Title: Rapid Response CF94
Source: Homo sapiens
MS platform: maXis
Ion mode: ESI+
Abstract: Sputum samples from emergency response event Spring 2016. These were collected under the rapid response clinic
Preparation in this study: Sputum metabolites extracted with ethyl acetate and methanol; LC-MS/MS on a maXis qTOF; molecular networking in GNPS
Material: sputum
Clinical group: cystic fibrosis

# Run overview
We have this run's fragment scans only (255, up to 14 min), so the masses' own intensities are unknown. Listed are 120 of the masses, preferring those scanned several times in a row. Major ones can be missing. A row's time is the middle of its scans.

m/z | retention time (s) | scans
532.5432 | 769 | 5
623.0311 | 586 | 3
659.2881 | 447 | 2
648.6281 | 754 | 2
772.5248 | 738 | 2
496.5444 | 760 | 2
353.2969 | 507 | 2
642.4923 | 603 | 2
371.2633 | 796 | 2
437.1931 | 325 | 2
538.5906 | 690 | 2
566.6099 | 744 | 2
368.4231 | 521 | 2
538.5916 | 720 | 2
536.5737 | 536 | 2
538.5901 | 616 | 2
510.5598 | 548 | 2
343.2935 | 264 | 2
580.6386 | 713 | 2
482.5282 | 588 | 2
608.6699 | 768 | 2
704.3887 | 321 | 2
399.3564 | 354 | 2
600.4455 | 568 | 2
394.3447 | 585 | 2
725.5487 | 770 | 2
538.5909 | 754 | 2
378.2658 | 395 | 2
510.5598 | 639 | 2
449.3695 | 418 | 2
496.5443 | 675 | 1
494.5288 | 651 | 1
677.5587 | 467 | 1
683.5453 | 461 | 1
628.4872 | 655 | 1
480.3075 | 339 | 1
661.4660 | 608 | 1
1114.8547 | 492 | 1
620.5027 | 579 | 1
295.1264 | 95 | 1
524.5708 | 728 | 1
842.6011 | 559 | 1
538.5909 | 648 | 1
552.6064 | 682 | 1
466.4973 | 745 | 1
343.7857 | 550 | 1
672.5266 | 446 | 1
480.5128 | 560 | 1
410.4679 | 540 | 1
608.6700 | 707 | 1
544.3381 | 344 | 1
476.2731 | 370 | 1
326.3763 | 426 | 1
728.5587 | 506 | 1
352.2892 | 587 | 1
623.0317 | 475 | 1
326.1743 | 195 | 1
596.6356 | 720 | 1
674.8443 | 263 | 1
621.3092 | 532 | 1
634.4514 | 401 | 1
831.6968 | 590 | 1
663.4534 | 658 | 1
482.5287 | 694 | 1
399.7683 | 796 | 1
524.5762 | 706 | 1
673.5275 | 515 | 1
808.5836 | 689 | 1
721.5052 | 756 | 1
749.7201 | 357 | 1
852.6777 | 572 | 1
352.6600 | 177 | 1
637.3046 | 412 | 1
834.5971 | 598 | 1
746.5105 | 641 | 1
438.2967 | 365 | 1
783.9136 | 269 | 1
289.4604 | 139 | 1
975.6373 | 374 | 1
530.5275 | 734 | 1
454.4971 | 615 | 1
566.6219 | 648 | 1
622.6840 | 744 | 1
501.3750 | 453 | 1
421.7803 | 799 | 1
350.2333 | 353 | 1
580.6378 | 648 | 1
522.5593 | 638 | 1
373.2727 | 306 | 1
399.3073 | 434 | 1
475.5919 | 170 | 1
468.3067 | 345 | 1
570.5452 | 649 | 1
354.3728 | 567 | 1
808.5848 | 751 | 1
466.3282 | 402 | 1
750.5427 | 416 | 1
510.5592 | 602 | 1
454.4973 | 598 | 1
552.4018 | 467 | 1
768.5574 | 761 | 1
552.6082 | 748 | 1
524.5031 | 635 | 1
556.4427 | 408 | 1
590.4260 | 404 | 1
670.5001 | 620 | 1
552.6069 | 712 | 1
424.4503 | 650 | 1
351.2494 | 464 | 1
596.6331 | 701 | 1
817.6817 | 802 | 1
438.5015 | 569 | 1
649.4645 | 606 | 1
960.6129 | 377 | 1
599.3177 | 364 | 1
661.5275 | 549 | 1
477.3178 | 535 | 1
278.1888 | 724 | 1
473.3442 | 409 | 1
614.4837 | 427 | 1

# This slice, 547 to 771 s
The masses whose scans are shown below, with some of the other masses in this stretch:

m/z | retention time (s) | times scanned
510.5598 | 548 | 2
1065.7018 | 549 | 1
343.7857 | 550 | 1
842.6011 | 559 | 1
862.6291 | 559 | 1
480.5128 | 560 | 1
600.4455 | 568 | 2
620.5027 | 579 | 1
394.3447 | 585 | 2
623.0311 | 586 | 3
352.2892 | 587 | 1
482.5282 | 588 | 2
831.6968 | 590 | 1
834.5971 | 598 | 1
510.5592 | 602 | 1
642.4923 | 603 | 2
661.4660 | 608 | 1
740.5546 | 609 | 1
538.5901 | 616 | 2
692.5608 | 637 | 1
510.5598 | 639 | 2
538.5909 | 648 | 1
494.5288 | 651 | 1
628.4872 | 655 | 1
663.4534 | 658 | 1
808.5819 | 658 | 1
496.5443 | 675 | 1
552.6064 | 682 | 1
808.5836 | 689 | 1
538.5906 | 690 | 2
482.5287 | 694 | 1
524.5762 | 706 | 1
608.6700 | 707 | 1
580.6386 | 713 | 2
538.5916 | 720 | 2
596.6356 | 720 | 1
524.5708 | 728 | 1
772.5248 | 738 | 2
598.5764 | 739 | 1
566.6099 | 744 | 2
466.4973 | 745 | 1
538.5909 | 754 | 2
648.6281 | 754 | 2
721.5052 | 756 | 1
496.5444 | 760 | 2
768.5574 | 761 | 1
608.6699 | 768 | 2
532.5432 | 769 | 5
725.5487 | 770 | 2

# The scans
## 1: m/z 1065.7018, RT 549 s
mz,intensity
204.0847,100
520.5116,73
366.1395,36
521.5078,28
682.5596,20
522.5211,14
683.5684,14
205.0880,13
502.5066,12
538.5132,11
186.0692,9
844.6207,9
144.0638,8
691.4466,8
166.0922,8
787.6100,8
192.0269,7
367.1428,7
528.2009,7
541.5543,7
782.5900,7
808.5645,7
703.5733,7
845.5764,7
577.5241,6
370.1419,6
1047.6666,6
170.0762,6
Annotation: Ion C54H101N2O18+, likely [M+H]+ of C54H100N2O18; structure open.

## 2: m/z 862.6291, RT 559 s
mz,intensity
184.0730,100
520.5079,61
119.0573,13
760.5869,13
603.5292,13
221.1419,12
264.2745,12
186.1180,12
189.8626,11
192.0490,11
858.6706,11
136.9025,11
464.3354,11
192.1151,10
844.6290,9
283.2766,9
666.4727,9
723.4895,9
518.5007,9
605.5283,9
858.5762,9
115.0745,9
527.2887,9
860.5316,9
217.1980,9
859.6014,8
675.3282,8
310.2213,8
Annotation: Best ion formula, uncertain: C50H89NO8P+. (p = 0.58).
Peaks: m/z 520.5079 C34H66NO2+; m/z 464.3354 C27H46NO5+; m/z 221.1419 C13H19NO2+•; m/z 115.0745 C6H11O2+

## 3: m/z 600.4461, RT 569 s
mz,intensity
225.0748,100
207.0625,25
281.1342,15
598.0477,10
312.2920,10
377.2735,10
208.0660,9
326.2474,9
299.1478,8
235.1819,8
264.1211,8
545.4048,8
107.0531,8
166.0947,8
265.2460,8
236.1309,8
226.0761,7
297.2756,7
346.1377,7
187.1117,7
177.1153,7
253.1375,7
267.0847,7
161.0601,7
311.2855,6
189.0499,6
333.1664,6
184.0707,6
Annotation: Best ion formula, uncertain: C33H62NO8+. This scan alone may not settle the call. (p = 0.69).
Peaks: m/z 545.4048 C30H57O8+ loss of C3H5N; m/z 326.2474 C22H32NO+; m/z 299.1478 C15H23O6+; m/z 225.0748 C11H13O5+; m/z 187.1117 C13H15O+; m/z 161.0601 C10H9O2+

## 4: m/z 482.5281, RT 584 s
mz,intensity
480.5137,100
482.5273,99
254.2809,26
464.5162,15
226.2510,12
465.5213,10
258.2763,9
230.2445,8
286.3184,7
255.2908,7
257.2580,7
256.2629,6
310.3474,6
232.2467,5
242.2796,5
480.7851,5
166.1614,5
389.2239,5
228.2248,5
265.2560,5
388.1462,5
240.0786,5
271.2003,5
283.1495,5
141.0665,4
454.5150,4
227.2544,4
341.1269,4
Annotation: Ion formula C32H68NO+; adduct and structure open. This scan alone may not settle the call.

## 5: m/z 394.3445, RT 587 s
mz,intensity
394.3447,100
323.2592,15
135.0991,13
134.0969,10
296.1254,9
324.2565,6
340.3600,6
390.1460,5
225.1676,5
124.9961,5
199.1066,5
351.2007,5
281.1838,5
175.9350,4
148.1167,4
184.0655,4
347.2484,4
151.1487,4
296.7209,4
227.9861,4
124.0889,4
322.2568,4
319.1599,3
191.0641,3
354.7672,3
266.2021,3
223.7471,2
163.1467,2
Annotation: Best ion formula, uncertain: C28H44N+. This spectrum alone may not be enough to confirm it.

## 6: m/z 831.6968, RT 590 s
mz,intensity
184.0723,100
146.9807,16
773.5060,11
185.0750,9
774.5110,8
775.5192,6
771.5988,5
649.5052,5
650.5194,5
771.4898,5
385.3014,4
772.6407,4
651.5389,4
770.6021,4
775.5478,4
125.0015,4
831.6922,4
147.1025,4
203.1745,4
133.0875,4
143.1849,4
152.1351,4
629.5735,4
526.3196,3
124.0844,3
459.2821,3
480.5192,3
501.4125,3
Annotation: Best ion formula, uncertain: C47H96N2O7P+. (p = 0.75)

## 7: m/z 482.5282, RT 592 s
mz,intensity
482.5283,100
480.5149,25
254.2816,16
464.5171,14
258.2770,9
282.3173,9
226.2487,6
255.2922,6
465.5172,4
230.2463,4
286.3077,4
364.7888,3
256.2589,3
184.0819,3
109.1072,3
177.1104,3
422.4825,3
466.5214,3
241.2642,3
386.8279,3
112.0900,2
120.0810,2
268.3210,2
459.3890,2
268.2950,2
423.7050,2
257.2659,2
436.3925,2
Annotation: Ion C32H68NO+, likely [M+H]+ of C32H67NO; structure open.

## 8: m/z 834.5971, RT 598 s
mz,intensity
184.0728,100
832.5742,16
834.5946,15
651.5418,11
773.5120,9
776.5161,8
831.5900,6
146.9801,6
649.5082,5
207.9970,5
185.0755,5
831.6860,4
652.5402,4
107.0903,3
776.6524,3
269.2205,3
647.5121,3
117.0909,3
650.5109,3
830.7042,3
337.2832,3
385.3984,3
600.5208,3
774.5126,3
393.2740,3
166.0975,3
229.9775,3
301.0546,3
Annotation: Probably PC 40:6, C48H84NO8P, as [M+H]+. (p = 0.75)

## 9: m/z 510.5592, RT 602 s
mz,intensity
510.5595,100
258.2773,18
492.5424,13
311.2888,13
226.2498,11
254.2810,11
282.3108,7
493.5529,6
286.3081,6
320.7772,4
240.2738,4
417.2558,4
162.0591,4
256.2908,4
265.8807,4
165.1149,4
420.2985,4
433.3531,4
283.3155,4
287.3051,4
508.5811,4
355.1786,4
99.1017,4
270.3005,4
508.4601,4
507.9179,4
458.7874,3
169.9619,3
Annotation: Best ion formula, uncertain: C34H72NO+. This spectrum alone may not be enough to confirm it.

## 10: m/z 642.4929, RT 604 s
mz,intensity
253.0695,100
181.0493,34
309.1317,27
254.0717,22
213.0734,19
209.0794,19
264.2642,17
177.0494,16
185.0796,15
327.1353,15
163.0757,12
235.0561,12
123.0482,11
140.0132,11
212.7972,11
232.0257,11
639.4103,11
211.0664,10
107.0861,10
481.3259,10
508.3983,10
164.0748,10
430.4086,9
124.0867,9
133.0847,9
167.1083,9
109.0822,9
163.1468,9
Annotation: Best ion formula, uncertain: C36H68NO8+. This scan alone may not settle the call.

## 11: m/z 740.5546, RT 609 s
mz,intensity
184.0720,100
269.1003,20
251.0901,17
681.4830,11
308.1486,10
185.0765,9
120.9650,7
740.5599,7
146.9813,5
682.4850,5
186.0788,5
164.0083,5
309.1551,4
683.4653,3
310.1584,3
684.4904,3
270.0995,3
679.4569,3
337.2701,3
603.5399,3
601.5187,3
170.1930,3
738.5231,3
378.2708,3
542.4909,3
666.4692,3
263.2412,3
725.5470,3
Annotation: Best ion formula, uncertain: C42H79NO7P+.

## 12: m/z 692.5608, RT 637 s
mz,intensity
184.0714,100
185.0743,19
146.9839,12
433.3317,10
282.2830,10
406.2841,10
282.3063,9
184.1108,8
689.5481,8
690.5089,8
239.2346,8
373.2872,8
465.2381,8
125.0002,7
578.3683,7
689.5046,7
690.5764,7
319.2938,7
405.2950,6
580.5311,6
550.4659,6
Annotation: Ion formula C38H79NO7P+; adduct and structure open.

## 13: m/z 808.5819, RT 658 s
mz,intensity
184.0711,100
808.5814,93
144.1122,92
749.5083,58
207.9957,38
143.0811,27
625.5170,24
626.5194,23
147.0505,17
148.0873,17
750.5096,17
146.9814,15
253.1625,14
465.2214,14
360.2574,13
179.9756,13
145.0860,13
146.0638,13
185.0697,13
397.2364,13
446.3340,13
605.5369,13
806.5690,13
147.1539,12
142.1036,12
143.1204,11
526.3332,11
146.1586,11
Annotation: Best ion formula, uncertain: C44H84NNaO8P+.

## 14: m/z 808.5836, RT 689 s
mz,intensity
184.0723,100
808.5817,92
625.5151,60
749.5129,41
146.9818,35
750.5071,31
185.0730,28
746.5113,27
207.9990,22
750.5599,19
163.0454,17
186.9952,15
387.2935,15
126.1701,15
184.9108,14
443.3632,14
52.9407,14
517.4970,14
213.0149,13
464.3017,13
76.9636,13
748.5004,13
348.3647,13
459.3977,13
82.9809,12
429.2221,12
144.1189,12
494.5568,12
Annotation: Probably PC 38:5, C46H82NO8P, as [M+H]+. (p = 0.75).
Peaks: m/z 808.5817 precursor; m/z 750.5071 C42H73NO8P+ loss of C4H10; m/z 749.5129 C43H74O8P+ loss of C3H9N; m/z 748.5004 C43H73O8P+•; m/z 746.5113 C43H73NO7P+; m/z 625.5151 C34H74O7P+; m/z 517.4970 C35H65O2+; m/z 459.3977 C27H56O3P+; m/z 443.3632 C26H52O3P+; m/z 387.2935 C28H37N+•; m/z 213.0149 C5H10O7P+

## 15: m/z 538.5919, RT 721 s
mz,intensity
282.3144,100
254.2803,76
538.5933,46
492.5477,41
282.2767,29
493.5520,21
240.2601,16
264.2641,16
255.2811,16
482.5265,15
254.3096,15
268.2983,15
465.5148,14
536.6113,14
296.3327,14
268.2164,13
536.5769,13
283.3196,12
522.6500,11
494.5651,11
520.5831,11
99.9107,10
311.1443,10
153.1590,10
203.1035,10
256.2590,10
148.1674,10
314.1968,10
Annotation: Best ion formula, uncertain: C36H76NO+.

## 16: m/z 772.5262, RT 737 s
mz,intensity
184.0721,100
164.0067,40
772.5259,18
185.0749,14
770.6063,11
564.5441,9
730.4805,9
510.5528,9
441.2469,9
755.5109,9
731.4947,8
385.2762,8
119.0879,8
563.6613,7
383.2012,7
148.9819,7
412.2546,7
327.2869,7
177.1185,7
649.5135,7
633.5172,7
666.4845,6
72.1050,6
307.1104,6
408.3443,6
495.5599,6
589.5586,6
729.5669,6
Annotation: Tentatively the lipid PE 40:7 (C45H76NO8P, [M+H-H2O]+). (p = 0.58).
Peaks: m/z 772.5259 precursor; m/z 730.4805 C42H69NO7P+ loss of C3H6; m/z 666.4845 C38H69NO6P+; m/z 383.2012 C27H27O2+

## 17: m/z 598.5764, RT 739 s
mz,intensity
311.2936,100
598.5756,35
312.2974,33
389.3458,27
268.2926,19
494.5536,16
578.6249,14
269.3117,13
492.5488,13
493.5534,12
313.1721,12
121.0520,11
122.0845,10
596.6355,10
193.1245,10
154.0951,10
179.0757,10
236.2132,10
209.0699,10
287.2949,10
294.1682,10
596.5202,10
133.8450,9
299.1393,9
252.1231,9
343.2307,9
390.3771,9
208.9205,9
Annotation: Best ion formula, uncertain: C37H76NO4+.

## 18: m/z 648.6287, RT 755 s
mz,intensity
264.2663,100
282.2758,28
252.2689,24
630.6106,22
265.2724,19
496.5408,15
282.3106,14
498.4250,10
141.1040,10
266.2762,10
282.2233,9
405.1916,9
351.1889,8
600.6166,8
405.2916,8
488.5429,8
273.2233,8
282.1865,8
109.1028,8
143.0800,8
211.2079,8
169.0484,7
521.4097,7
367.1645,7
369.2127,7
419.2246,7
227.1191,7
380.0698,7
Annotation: Ion formula C42H82NO3+; adduct and structure open.

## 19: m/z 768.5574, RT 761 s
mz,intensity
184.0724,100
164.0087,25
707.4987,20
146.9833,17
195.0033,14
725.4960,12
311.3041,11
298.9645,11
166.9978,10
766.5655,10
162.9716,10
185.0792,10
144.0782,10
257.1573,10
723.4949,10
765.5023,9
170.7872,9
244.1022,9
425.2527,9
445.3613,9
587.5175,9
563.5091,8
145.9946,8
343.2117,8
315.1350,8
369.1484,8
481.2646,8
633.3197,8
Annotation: Ion C43H79NO8P+, likely [M+H]+ of C43H78NO8P; structure open. (p = 0.75).
Peaks: m/z 725.4960 C40H72NO8P+•; m/z 723.4949 C41H72O8P+ loss of C2H7N; m/z 707.4987 C41H72O7P+ loss of C2H7NO; m/z 315.1350 C15H24O5P+; m/z 146.9833 C4H4O4P+

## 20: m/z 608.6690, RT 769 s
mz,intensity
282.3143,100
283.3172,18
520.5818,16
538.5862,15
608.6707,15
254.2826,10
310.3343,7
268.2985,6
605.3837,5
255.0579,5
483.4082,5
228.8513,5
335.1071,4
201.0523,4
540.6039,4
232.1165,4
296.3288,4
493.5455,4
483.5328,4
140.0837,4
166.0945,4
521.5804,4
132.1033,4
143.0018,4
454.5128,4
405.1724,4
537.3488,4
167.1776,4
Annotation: Best ion formula, uncertain: C41H86NO+. (p = 0.58).
Peaks: m/z 608.6707 precursor; m/z 520.5818 C36H74N+ loss of C5H12O; m/z 282.3143 C19H40N+

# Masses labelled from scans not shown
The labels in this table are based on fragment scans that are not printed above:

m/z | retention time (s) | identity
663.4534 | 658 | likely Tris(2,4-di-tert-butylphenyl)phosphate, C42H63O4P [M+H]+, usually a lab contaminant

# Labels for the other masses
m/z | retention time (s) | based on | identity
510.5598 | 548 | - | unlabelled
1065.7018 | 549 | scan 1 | probably C54H100N2O18 [M+H]+
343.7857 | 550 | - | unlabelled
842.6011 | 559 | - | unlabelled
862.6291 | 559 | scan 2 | tentatively C50H89NO8P+
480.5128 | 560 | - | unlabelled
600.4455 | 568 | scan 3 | tentatively C33H62NO8+
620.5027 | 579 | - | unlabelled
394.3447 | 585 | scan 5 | tentatively C28H44N+
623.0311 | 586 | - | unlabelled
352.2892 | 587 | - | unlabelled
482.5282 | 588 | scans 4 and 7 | probably C32H67NO [M+H]+
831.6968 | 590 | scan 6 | tentatively C47H96N2O7P+
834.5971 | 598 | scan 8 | likely PC 40:6, C48H84NO8P [M+H]+
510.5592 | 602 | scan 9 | tentatively C34H72NO+
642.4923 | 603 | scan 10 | tentatively C36H68NO8+
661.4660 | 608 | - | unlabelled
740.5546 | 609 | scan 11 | tentatively C42H79NO7P+
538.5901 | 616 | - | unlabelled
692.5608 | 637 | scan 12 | probably C38H79NO7P+
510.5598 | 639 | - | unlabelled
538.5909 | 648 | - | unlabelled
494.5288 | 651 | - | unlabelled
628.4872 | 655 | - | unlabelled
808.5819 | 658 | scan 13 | tentatively C44H84NNaO8P+
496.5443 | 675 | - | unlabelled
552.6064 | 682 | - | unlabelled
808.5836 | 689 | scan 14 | likely PC 38:5, C46H82NO8P [M+H]+
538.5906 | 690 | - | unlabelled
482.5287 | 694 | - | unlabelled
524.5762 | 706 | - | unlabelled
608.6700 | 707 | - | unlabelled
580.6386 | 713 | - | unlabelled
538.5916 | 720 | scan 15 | tentatively C36H76NO+
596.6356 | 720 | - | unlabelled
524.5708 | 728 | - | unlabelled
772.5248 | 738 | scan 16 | tentatively PE 40:7, C45H76NO8P [M+H-H2O]+
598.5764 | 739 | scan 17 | tentatively C37H76NO4+
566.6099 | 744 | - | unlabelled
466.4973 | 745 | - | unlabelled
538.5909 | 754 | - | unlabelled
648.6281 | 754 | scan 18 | probably C42H82NO3+
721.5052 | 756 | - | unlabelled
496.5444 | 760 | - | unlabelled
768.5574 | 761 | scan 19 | probably C43H78NO8P [M+H]+
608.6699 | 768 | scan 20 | tentatively C41H86NO+
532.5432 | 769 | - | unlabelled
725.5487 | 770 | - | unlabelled